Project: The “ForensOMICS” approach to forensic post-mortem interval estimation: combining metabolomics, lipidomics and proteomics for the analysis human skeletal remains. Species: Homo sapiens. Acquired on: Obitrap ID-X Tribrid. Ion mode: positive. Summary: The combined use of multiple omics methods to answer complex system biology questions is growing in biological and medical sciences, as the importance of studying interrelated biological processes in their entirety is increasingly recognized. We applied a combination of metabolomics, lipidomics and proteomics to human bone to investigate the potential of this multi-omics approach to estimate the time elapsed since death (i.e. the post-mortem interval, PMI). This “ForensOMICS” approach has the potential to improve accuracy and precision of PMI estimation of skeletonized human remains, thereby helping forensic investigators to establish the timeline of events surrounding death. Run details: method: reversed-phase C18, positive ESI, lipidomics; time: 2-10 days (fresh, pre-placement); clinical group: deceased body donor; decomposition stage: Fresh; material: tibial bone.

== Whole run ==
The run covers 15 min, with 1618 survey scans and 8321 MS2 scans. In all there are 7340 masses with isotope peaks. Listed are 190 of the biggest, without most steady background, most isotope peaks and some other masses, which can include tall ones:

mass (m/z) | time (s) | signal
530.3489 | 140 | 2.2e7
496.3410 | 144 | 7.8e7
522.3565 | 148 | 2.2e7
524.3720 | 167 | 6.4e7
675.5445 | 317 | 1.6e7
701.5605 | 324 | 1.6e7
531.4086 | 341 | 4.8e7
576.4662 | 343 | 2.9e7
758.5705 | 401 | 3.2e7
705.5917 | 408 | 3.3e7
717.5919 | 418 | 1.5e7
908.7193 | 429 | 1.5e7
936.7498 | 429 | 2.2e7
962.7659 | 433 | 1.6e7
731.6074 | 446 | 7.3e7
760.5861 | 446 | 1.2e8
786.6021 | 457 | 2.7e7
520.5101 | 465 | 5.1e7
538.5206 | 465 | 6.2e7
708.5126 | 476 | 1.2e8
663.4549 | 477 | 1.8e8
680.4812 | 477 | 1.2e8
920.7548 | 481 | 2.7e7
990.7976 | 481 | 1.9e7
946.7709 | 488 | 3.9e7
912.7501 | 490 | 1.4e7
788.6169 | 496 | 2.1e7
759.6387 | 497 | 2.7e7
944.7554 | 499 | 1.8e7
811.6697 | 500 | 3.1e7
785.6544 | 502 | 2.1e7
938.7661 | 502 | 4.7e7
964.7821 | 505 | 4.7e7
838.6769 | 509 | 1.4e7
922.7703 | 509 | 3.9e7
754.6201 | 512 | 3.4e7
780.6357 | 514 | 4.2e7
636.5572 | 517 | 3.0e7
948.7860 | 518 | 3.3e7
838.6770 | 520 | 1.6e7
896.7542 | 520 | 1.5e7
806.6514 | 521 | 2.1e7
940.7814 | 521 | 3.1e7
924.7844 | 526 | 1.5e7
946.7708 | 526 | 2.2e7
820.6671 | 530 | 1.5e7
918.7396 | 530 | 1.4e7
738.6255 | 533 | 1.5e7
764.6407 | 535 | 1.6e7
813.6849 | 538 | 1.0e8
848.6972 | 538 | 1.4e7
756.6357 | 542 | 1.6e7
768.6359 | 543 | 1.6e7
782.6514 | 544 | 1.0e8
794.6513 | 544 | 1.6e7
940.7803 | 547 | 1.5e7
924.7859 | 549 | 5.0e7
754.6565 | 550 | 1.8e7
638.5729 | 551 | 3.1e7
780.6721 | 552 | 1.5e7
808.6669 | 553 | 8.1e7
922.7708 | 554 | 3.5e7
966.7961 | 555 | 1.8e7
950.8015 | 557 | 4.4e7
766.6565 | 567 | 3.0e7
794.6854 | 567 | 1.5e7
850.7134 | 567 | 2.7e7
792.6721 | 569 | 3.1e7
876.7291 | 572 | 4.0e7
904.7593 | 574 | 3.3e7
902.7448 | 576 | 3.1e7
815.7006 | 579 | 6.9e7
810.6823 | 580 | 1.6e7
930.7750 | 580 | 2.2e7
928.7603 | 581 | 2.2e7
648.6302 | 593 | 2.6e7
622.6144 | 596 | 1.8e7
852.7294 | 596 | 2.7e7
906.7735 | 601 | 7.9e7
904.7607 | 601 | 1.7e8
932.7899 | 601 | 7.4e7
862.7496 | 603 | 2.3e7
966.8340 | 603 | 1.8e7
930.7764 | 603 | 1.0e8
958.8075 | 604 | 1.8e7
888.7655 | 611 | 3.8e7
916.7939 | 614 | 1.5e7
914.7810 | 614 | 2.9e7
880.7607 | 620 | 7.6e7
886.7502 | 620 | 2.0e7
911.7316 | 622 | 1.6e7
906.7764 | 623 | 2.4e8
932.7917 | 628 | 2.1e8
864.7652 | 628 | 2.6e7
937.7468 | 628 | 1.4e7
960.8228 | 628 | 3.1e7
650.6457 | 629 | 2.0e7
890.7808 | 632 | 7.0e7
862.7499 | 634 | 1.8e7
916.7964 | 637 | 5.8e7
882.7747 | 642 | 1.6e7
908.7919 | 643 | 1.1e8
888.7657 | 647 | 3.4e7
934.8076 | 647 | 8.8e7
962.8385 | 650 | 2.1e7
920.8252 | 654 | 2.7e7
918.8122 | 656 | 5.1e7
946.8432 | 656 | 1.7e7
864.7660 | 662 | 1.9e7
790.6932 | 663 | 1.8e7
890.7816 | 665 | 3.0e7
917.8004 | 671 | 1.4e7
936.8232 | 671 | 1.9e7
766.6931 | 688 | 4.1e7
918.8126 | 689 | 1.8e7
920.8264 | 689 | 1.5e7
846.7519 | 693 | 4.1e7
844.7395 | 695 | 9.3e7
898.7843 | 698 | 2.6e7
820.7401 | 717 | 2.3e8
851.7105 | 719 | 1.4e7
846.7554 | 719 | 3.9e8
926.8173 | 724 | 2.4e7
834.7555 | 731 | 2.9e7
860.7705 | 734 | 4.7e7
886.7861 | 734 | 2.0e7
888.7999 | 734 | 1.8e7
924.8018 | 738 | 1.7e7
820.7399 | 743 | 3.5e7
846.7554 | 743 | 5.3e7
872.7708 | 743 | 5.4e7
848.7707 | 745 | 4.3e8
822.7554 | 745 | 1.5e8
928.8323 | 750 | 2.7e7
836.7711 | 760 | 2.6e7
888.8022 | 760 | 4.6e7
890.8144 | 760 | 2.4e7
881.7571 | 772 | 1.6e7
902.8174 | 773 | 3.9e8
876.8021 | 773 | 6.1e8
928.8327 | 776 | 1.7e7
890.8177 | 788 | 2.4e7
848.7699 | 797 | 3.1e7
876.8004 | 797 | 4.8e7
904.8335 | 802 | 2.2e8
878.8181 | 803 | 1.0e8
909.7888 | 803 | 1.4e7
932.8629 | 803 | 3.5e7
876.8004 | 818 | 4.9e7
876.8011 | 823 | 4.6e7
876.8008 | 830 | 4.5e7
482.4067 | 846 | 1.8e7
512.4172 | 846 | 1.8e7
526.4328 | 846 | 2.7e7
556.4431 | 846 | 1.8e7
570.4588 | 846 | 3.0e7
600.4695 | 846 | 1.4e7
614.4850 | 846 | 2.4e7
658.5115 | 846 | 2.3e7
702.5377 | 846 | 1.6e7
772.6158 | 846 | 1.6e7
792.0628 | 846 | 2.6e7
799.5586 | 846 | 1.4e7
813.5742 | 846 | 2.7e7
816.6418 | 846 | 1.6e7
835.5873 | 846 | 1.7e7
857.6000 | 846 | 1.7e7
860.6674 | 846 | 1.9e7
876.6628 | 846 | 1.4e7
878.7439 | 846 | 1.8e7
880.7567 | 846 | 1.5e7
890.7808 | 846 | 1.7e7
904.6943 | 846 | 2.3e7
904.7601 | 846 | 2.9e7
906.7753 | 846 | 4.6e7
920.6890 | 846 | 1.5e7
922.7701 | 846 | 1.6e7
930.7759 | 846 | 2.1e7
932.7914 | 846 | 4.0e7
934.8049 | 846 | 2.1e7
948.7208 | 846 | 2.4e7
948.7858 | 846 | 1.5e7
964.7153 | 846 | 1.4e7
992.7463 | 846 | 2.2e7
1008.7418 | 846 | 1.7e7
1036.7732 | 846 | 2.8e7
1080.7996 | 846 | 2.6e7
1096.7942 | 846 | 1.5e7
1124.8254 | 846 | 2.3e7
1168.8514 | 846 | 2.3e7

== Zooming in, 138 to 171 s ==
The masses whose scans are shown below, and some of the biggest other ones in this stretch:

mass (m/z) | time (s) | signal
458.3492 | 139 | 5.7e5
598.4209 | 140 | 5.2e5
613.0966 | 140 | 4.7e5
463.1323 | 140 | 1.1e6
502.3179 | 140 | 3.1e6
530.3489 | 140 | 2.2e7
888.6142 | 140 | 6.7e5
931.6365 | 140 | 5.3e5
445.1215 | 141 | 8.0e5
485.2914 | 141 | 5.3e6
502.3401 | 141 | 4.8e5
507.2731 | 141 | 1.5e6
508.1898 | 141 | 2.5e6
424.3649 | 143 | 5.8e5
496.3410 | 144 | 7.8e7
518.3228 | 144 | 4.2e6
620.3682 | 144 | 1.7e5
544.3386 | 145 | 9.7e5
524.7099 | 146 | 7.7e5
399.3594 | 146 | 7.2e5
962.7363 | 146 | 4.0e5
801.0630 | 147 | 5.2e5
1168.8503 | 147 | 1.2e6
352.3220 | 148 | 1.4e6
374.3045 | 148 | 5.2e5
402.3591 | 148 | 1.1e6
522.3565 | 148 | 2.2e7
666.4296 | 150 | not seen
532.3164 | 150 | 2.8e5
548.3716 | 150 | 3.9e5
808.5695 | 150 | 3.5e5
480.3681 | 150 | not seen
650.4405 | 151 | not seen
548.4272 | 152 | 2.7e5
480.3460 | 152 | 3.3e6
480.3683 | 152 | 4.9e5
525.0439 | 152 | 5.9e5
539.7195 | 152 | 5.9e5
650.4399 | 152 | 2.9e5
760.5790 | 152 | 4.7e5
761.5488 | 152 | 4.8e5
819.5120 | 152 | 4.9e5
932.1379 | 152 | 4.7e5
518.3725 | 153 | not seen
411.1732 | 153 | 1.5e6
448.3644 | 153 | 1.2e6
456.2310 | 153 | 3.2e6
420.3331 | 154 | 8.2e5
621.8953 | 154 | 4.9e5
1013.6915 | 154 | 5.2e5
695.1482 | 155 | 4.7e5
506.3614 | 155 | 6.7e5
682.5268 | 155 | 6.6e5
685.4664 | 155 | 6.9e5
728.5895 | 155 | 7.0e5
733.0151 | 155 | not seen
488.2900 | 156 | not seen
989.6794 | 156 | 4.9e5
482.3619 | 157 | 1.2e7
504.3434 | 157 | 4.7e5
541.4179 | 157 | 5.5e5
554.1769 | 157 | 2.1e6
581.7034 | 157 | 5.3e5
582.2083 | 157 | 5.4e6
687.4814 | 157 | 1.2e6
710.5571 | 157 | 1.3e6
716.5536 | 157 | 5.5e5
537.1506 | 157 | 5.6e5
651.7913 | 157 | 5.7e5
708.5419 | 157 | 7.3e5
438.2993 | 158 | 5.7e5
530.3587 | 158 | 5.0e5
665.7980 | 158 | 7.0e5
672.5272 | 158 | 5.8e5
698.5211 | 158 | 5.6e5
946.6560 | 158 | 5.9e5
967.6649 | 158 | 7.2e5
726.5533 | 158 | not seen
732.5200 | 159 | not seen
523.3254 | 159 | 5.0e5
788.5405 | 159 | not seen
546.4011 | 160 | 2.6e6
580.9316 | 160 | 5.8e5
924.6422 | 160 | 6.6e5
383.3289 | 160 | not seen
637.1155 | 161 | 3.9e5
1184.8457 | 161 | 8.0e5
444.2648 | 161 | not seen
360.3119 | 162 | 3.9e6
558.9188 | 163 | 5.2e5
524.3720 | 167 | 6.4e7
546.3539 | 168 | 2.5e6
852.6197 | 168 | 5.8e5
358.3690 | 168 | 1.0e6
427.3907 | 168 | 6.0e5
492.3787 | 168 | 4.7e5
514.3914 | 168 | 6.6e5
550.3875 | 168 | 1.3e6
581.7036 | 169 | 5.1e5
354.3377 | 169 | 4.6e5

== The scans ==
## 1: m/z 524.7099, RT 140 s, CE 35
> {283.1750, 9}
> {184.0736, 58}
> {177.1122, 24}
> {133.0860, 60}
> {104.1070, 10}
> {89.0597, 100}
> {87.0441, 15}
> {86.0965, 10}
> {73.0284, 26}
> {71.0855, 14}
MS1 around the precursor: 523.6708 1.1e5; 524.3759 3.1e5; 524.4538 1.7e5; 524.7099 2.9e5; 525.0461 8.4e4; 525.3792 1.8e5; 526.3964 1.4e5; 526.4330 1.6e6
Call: By mass alone: 104.1070 C5H14NO+, 89.0597 C4H9O2+, 87.0441 C4H7O2+, 86.0965 C5H12N+, 73.0284 C3H5O2+, 71.0855 C5H11+. The spectrum may be mixed.

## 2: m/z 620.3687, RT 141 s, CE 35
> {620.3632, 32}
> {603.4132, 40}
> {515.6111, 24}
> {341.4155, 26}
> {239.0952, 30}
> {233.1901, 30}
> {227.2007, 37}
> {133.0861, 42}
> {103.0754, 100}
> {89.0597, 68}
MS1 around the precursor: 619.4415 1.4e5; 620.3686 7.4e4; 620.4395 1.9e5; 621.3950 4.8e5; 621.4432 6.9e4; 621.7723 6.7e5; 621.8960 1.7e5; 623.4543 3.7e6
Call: By mass alone: 103.0754 C5H11O2+, 89.0597 C4H9O2+. The spectrum may be mixed.

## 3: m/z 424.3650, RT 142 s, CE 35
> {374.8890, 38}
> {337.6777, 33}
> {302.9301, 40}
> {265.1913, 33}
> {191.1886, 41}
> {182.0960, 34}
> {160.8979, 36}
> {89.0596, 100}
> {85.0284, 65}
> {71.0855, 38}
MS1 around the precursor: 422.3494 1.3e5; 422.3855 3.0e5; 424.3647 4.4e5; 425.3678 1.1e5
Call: Ion formula probably C22H50NO6+. This scan alone may not settle the call. Some main peaks are unassigned, so the spectrum may be mixed.

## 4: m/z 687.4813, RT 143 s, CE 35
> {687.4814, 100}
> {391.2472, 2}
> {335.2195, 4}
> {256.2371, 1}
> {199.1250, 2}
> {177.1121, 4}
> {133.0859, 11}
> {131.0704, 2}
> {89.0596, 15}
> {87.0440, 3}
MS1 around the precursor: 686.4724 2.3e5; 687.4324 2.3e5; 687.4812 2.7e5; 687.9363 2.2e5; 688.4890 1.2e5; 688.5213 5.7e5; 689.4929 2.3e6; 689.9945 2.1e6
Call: By mass alone: 131.0704 C6H11O3+, 89.0596 C4H9O2+, 87.0440 C4H7O2+. The spectrum may be mixed.

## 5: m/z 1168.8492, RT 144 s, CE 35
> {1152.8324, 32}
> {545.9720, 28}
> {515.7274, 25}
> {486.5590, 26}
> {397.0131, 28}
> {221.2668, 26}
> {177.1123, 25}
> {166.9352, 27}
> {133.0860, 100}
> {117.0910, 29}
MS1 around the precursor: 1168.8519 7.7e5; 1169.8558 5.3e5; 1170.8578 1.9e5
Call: By mass alone: 117.0910 C6H13O2+.

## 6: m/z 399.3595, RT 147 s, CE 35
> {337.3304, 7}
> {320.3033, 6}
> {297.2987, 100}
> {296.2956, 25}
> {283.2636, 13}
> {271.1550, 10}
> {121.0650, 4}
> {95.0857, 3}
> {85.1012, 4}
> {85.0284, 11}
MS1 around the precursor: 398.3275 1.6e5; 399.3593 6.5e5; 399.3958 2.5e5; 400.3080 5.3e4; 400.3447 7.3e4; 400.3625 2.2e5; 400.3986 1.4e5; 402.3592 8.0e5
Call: Ion formula probably C23H47N2O3+. Some main peaks are unassigned, so the spectrum may be mixed.

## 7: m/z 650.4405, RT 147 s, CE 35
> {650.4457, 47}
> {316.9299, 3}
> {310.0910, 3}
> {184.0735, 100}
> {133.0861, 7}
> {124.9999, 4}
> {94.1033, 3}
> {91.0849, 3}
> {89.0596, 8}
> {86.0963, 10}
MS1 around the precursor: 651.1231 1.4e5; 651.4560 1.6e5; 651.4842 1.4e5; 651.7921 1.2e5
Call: Tentatively the lipid PC 25:1;O (C33H64NO9P, [M+H]+). Estimated probability 0.53.
Peak formulas, by exact mass: 86.0963 = C5H12N+ | 184.0735 = C5H15NO4P+ | 650.4457 = C33H65NO9P+ (precursor)

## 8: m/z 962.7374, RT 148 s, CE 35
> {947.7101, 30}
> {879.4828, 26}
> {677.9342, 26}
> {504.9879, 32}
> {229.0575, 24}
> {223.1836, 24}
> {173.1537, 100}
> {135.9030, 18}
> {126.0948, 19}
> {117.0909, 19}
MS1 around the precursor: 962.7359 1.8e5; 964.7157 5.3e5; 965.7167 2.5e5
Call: By mass alone: 173.1537 C10H21O2+, 117.0909 C6H13O2+.

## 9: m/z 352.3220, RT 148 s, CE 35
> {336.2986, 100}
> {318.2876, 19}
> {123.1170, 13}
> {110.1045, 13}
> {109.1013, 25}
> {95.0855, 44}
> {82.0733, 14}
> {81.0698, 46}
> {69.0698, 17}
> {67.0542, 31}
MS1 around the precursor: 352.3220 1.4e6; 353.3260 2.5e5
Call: The ion is C22H42NO2+. Estimated probability 0.92.
Peak formulas, by exact mass: 67.0542 = C5H7+ | 69.0698 = C5H9+ | 81.0698 = C6H9+ | 95.0855 = C7H11+ | 109.1013 = C8H13+ | 123.1170 = C9H15+

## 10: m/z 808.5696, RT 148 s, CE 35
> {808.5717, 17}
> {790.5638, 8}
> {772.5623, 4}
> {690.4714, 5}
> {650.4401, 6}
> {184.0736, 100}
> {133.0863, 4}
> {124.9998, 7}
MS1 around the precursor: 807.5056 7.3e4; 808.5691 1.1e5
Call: Ion C42H83NO11P+, likely [M+H]+ of C42H82NO11P; structure open. Estimated probability 0.75.
Possible structures for C42H82NO11P [M+H]+ (probability): CCCCCCCCCCCCCCCC(=O)OCC(COP(=O)([O-])OCC[N+](C)(C)C)OC(=O)CCCCCCCC1OOC(CCCCCCCC)O1, p=44% | other, p=56%
Peak formulas, by exact mass: 124.9998 = C2H6O4P+ | 184.0736 = C5H15NO4P+ | 650.4401 = C33H65NO9P+ | 690.4714 = C36H69NO9P+ | 808.5717 = C42H83NO11P+ (precursor)

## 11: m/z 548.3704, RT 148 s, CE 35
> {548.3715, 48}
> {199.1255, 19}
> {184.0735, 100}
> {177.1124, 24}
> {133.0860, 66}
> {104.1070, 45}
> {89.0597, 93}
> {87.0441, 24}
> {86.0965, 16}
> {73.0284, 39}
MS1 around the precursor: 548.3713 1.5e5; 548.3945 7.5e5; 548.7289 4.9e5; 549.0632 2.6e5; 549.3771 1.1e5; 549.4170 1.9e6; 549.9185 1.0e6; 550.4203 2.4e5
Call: By mass alone: 104.1070 C5H14NO+, 89.0597 C4H9O2+, 87.0441 C4H7O2+, 86.0965 C5H12N+, 73.0284 C3H5O2+. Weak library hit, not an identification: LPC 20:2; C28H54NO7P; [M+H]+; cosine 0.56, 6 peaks. The spectrum may be mixed.

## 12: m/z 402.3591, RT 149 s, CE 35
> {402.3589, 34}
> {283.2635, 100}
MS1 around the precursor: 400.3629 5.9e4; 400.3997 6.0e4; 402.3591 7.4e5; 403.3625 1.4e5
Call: The ion is C23H48NO4+. Estimated probability 0.99.
Possible structures for C23H48NO4 [M]+ (probability): 2-hexadecanoyloxyethyl-bis(2-hydroxyethyl)-methylazanium, CCCCCCCCCCCCCCCC(=O)OCC[N+](C)(CCO)CCO, p=37% | other, p=63%
Peak formulas, by exact mass: 283.2635 = C18H35O2+ | 402.3589 = C23H48NO4+ (precursor)

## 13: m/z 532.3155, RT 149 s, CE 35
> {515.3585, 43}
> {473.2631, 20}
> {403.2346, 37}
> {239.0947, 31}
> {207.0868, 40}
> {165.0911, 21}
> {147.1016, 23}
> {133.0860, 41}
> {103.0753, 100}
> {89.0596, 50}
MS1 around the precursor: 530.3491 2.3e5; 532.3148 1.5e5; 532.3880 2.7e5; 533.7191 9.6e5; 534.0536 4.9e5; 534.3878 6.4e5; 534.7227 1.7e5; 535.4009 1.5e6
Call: By mass alone: 147.1016 C7H15O3+, 103.0753 C5H11O2+, 89.0596 C4H9O2+. The spectrum may be mixed.

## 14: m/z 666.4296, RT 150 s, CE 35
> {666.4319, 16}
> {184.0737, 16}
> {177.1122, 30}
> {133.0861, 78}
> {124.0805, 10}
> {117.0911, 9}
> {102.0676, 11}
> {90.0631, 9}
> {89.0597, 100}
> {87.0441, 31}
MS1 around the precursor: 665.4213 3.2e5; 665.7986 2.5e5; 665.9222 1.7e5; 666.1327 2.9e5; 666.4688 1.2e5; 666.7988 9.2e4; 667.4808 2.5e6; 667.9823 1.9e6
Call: Ion C29H64NO15+, likely [M+NH4]+ of C29H60O15; structure open. Estimated probability 0.79.
Possible structures for C29H60O15 [M+NH4]+ (probability): COCCOCCOCCOCCOCCOCCOCCOCCOCCOCCOCCOCCOCCOCCO, p=16% | OCCOCCOCCOCCOCCOCCOCCCOCCOCCOCCOCCOCCOCCOCCO (in silico), p=6% | other, p=78%
Peak formulas, by exact mass: 87.0441 = C4H7O2+ | 89.0597 = C4H9O2+ | 117.0911 = C6H13O2+ | 177.1122 = C8H17O4+ | 666.4319 = C29H64NO15+ (precursor)

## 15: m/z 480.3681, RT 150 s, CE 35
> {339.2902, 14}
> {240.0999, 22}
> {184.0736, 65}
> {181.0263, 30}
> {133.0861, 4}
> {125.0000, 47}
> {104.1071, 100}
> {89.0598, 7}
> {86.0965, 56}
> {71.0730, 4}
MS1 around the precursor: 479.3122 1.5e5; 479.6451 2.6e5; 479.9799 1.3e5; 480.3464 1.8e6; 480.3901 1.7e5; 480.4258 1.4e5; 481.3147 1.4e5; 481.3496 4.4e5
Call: By mass alone: 104.1071 C5H14NO+, 89.0598 C4H9O2+, 86.0965 C5H12N+.

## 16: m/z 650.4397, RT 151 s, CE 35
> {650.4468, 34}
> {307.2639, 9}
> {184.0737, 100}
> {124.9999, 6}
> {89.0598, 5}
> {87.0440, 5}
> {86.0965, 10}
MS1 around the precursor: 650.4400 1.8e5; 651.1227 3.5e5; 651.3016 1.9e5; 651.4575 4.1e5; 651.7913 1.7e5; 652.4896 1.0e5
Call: Tentatively the lipid PC 25:1;O (C33H65NO9P, [M]+). Estimated probability 0.68.
Peak formulas, by exact mass: 86.0965 = C5H12N+ | 87.0440 = C4H7O2+ | 124.9999 = C2H6O4P+ | 184.0737 = C5H15NO4P+ | 307.2639 = C20H35O2+

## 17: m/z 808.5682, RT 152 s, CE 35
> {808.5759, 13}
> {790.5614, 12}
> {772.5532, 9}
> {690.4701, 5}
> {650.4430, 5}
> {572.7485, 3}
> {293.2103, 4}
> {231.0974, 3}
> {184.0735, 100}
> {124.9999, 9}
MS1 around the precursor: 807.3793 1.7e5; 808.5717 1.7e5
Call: Ion C42H83NO11P+, likely [M+H]+ of C42H82NO11P; structure open. Estimated probability 0.76.
Possible structures for C42H82NO11P [M+H]+ (probability): CCCCCCCCCCCCCCCC(=O)OCC(COP(=O)([O-])OCC[N+](C)(C)C)OC(=O)CCCCCCCC1OOC(CCCCCCCC)O1, p=44% | other, p=56%
Peak formulas, by exact mass: 124.9999 = C2H6O4P+ | 184.0735 = C5H15NO4P+ | 293.2103 = C18H29O3+ | 690.4701 = C36H69NO9P+ | 790.5614 = C42H81NO10P+ (loss of H2O) | 808.5759 = C42H83NO11P+ (precursor)

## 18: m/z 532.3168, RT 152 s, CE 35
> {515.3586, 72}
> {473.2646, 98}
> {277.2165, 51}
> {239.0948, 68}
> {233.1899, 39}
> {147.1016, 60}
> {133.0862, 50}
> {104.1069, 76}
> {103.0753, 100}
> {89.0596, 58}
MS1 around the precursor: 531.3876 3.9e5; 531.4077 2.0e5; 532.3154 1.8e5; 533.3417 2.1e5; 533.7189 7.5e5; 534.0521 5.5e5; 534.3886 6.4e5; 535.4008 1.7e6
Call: Tentatively the lipid LPC O-17:1 (C25H52NO6P, [M+K]+). Another ion of the same compound would help confirm this. Estimated probability 0.61.
Peak formulas, by exact mass: 103.0753 = C5H11O2+ | 104.1069 = C5H14NO+ | 147.1016 = C7H15O3+ | 233.1899 = C16H25O+ | 277.2165 = C18H29O2+

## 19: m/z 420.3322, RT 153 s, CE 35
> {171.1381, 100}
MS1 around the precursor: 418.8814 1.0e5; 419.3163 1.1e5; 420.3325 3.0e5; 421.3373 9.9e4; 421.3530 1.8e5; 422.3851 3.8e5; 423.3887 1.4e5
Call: Ion formula probably C22H46NO6+. Estimated probability 0.66.
Peak formulas, by exact mass: 171.1381 = C10H19O2+

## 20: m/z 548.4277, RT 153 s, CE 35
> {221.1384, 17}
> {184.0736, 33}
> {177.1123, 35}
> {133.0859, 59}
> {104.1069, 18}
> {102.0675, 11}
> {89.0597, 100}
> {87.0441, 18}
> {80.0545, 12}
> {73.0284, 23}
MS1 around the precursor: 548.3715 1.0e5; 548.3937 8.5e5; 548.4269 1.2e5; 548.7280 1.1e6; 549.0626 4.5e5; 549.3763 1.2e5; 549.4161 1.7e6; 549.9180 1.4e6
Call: By mass alone: 104.1069 C5H14NO+, 89.0597 C4H9O2+, 87.0441 C4H7O2+, 73.0284 C3H5O2+. The spectrum may be mixed.

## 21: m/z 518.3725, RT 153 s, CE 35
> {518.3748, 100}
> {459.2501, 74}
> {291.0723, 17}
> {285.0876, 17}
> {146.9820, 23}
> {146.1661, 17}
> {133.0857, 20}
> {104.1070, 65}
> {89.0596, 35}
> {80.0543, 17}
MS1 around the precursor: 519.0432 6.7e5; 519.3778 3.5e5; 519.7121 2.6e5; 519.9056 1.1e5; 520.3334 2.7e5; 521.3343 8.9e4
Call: By mass alone: 104.1070 C5H14NO+, 89.0596 C4H9O2+.

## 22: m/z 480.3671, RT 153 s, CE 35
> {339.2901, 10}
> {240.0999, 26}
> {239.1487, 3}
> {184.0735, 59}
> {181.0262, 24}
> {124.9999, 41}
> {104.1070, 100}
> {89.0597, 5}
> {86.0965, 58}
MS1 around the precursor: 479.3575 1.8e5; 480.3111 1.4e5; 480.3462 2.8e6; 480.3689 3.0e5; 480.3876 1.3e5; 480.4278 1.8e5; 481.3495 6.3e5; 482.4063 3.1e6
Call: By mass alone: 104.1070 C5H14NO+, 89.0597 C4H9O2+, 86.0965 C5H12N+. The spectrum may be mixed.

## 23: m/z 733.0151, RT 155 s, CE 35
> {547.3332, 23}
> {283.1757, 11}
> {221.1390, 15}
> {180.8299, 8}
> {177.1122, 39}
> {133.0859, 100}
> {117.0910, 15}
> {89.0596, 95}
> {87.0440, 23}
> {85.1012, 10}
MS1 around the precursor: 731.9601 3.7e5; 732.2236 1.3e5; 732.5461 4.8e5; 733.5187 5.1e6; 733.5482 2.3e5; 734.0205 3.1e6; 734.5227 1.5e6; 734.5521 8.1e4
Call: By mass alone: 117.0910 C6H13O2+, 89.0596 C4H9O2+, 87.0440 C4H7O2+, 85.1012 C6H13+.

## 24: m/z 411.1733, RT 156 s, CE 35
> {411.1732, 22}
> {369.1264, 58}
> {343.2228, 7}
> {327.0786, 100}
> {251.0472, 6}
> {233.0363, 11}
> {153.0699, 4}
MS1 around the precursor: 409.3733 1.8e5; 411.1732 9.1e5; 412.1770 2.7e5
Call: Neutral formula C24H27O4P ([M+H]+); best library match Bis(2-isopropylphenyl) phenyl phosphate, SMILES CC(C)c1ccccc1OP(=O)(Oc1ccccc1)Oc1ccccc1C(C)C.
Peak formulas, by exact mass: 153.0699 = C12H9+ | 233.0363 = C12H10O3P+ | 251.0472 = C12H12O4P+ | 327.0786 = C18H16O4P+ (loss of C6H12) | 369.1264 = C21H22O4P+ (loss of C3H6) | 411.1732 = C24H28O4P+ (precursor)

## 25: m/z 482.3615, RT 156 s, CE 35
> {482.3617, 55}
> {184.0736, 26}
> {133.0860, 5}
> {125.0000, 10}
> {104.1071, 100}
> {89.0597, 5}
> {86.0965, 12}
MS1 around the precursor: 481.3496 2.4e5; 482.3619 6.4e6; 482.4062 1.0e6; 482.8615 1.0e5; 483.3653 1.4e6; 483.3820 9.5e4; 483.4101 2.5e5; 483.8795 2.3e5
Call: Tentatively the lipid LPC O-16:0 (C24H52NO6P, [M+H]+). Estimated probability 0.52.
Peak formulas, by exact mass: 86.0965 = C5H12N+ | 104.1071 = C5H14NO+ | 125.0000 = C2H6O4P+ | 184.0736 = C5H15NO4P+ | 482.3617 = C24H53NO6P+ (precursor)

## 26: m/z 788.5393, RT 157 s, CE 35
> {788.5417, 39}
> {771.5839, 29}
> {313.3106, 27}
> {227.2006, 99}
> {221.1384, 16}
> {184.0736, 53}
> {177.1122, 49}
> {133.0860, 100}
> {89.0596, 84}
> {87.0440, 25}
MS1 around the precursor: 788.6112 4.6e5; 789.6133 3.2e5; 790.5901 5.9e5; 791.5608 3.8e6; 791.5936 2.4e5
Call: By mass alone: 89.0596 C4H9O2+, 87.0440 C4H7O2+.

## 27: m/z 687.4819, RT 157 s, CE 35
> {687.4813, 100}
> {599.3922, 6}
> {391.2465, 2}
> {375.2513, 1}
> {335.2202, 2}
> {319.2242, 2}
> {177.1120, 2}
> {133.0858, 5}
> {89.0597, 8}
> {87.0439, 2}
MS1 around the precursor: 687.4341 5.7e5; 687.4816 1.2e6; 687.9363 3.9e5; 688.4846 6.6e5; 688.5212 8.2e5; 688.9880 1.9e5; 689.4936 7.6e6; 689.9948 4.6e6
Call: Ion C39H68NaO8+, likely [M+Na]+ of C39H68O8; structure open. Estimated probability 0.85.
Peak formulas, by exact mass: 87.0439 = C4H7O2+ | 319.2242 = C18H32NaO3+ | 599.3922 = C34H56NaO7+ (loss of C5H12O) | 687.4813 = C39H68NaO8+ (precursor)

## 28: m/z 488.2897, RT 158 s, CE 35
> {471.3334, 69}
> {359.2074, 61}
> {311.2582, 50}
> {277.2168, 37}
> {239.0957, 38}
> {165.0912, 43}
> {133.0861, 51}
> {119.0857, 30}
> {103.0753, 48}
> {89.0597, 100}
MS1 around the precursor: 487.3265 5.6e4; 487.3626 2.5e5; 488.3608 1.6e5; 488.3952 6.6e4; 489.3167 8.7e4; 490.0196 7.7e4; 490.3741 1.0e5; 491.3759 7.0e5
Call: By mass alone: 165.0912 C10H13O2+, 119.0857 C9H11+, 103.0753 C5H11O2+, 89.0597 C4H9O2+.

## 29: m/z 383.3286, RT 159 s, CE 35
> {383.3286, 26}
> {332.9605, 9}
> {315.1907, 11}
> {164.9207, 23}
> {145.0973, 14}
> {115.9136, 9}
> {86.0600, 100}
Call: By mass alone: 145.0973 C6H13N2O2+, 86.0600 C4H8NO+.

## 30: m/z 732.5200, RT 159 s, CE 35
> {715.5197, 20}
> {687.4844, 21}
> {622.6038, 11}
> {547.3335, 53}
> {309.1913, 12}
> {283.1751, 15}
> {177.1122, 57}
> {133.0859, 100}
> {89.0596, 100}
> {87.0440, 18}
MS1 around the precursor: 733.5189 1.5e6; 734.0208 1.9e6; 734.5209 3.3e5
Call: By mass alone: 89.0596 C4H9O2+, 87.0440 C4H7O2+.

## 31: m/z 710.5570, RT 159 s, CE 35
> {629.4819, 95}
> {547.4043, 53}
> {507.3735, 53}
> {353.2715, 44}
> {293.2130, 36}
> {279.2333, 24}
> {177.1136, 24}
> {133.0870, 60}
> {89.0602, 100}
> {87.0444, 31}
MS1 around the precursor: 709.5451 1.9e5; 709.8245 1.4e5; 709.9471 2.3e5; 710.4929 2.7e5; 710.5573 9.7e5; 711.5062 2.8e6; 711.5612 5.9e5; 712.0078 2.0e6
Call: Ion formula probably C41H76NO8+. This scan alone may not settle the call.

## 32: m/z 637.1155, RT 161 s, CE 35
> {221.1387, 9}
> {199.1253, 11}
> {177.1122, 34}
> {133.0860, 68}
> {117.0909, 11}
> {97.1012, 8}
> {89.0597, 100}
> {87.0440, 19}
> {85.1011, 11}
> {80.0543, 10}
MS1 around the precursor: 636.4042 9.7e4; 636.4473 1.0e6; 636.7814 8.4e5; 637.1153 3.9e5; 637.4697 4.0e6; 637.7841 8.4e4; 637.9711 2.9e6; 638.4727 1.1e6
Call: By mass alone: 117.0909 C6H13O2+, 97.1012 C7H13+, 89.0597 C4H9O2+, 87.0440 C4H7O2+, 85.1011 C6H13+. Tentative formulas, best first: C24H30O18P+, score 0.12. The spectrum may be mixed.

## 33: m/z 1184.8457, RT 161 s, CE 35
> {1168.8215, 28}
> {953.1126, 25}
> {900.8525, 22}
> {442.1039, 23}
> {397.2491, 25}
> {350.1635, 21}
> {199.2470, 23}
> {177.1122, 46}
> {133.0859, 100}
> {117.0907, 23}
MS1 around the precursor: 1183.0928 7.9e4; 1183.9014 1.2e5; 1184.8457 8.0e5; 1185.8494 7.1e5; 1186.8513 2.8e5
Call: By mass alone: 117.0907 C6H13O2+.

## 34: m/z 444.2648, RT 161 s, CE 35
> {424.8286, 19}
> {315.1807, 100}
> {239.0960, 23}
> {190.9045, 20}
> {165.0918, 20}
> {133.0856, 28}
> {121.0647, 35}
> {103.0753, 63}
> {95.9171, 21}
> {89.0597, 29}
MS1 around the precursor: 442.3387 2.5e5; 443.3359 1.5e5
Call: By mass alone: 121.0647 C8H9O+, 103.0753 C5H11O2+, 89.0597 C4H9O2+. Tentative formulas, best first: C19H44NO6P2+, score 0.11.

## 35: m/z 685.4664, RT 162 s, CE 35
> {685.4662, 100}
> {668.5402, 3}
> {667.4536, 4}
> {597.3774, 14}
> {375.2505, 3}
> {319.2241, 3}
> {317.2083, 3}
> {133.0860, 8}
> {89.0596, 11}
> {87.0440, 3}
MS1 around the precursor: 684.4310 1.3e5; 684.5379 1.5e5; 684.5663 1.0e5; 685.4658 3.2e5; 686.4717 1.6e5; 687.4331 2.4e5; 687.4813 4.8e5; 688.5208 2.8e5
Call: Mass differences fit H2O to 667.4536. Tentative formulas, best first: C39H66NaO8+, score 0.56. Top candidate: [M+Na]+ of C39H66O8. If C39H66NaO8+: fragments: 667.4536 C39H64NaO7+, 597.3774 C34H54NaO7+, 375.2505 C21H36NaO4+, 319.2241 C18H32NaO3+, 317.2083 C18H30NaO3+, 87.0440 C4H7O2+.

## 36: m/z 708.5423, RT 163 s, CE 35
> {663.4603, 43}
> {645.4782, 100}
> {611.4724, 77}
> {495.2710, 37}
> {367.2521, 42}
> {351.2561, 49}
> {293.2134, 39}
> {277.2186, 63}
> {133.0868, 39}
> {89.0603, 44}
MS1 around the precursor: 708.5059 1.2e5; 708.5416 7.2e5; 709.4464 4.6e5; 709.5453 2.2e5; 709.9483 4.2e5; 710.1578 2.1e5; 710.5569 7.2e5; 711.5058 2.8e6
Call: Ion formula probably C41H74NO8+. The call may need more than this one scan.

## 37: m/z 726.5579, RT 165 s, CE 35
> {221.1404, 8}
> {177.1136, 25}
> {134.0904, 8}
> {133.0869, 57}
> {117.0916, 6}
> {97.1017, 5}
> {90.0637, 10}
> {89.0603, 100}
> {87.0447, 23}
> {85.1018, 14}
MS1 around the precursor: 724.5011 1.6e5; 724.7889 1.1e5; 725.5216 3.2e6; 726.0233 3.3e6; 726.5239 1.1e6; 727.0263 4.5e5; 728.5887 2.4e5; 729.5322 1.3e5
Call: By mass alone: 117.0916 C6H13O2+, 97.1017 C7H13+, 89.0603 C4H9O2+, 87.0447 C4H7O2+, 85.1018 C6H13+.

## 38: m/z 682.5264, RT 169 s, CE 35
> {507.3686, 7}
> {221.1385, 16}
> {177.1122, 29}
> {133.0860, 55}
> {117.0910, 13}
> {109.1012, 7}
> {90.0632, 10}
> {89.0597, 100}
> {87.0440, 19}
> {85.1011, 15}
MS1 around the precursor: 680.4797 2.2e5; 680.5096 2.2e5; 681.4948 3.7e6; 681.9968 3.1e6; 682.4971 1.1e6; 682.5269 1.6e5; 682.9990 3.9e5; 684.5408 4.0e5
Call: Comes out with scan 27, and the two masses fit one molecule, C39H68O8, as [M+Na]+ there and [M+NH4]+ here. The ion is then C39H72NO8+.
Peak formulas, by exact mass: 85.1011 = C6H13+ | 87.0440 = C4H7O2+ | 109.1012 = C8H13+ | 117.0910 = C6H13O2+ | 507.3686 = C30H51O6+

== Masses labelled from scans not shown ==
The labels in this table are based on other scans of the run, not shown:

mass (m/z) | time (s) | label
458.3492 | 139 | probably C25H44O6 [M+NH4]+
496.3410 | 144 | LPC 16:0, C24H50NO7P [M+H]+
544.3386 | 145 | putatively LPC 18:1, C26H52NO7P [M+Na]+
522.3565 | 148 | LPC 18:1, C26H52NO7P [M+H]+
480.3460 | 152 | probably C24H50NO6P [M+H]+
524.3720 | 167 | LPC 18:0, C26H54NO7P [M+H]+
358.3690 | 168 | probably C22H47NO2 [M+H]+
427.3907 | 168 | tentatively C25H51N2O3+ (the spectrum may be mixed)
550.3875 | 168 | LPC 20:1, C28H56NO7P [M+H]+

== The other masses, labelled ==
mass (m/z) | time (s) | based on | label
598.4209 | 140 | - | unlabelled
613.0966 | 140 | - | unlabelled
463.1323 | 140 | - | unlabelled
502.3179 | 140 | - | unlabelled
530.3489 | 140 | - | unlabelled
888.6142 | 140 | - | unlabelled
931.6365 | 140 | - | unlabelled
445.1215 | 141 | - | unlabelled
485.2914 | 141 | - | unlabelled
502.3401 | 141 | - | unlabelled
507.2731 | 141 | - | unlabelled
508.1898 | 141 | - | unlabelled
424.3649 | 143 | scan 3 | tentatively C22H50NO6+ (the spectrum may be mixed)
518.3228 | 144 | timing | probably [M+Na]+ of the molecule that gives 496.3410 (LPC 16:0)
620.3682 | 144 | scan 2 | unlabelled
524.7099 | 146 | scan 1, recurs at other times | unlabelled (perhaps background, or a peak's tail)
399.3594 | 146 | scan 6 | tentatively C23H47N2O3+ (the spectrum may be mixed)
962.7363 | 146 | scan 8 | unlabelled
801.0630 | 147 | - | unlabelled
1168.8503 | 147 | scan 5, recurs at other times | unlabelled (perhaps background, or a peak's tail)
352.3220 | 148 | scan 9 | C22H42NO2+
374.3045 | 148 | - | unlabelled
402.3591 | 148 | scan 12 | C23H48NO4+
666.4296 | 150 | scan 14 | probably C29H60O15 [M+NH4]+ (not in the survey scan, so doubtful)
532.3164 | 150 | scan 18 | tentatively LPC O-17:1, C25H52NO6P [M+K]+
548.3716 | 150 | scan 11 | unlabelled
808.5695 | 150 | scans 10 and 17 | probably C42H82NO11P [M+H]+
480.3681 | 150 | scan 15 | unlabelled
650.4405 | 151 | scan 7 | tentatively PC 25:1;O, C33H64NO9P [M+H]+ (not in the survey scan, so doubtful)
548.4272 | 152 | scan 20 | unlabelled
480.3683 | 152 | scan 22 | unlabelled
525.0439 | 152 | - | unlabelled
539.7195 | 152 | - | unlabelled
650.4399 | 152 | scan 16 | tentatively PC 25:1;O, C33H65NO9P [M]+
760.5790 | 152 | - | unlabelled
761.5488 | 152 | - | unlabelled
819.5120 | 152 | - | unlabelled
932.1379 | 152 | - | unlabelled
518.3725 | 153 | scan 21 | unlabelled
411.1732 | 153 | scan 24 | putatively Bis(2-isopropylphenyl) phenyl phosphate, C24H27O4P [M+H]+, usually a lab contaminant
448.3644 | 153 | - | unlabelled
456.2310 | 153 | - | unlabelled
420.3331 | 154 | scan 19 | tentatively C22H46NO6+
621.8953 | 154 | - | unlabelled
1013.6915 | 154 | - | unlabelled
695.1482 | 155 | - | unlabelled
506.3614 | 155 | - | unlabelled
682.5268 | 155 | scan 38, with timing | probably [M+NH4]+ of the molecule that gives 687.4814 (C39H68O8)
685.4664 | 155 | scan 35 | unlabelled
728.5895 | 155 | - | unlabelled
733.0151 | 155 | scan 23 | unlabelled
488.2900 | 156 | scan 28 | unlabelled
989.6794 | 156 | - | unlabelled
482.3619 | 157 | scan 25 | tentatively LPC O-16:0, C24H52NO6P [M+H]+
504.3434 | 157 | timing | probably [M+Na]+ of the molecule that gives 482.3619 (tentatively LPC O-16:0)
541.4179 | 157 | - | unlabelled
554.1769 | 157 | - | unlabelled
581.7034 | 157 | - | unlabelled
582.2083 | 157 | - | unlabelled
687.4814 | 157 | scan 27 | probably C39H68O8 [M+Na]+
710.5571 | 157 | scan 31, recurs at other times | tentatively C41H76NO8+ (perhaps background, or a peak's tail)
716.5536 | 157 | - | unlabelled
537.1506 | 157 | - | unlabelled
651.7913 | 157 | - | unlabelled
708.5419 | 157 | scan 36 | tentatively C41H74NO8+
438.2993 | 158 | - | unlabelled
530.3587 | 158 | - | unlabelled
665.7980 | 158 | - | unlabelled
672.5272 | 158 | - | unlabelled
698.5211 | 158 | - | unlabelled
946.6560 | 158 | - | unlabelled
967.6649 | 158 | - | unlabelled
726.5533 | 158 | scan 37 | unlabelled
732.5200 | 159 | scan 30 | unlabelled
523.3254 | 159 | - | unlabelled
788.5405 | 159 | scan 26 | unlabelled
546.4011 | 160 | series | likely an ethoxylated polymer, in a series 44.026 Da apart in neutral mass
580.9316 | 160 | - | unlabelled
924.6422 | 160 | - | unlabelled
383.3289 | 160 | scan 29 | unlabelled
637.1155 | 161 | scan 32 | unlabelled
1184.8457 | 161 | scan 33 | unlabelled
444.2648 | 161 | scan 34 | unlabelled
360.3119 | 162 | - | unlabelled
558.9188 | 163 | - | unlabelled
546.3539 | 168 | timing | probably [M+Na]+ of the molecule that gives 524.3720 (LPC 18:0)
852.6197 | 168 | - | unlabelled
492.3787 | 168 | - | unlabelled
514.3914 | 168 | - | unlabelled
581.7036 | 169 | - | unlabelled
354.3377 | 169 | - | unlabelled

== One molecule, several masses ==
- At 144 s, 2 masses probably come from one molecule, LPC 16:0 (C24H50NO7P): 496.3410 [M+H]+ and 518.3228 [M+Na]+.
- At 157 s, 2 masses probably come from one molecule, tentatively LPC O-16:0 (C24H52NO6P): 482.3619 [M+H]+ and 504.3434 [M+Na]+.
- At 157 s, 2 masses probably come from one molecule, C39H68O8: 687.4814 [M+Na]+ and 682.5268 [M+NH4]+.
- At 167 s, 2 masses probably come from one molecule, LPC 18:0 (C26H54NO7P): 524.3720 [M+H]+ and 546.3539 [M+Na]+.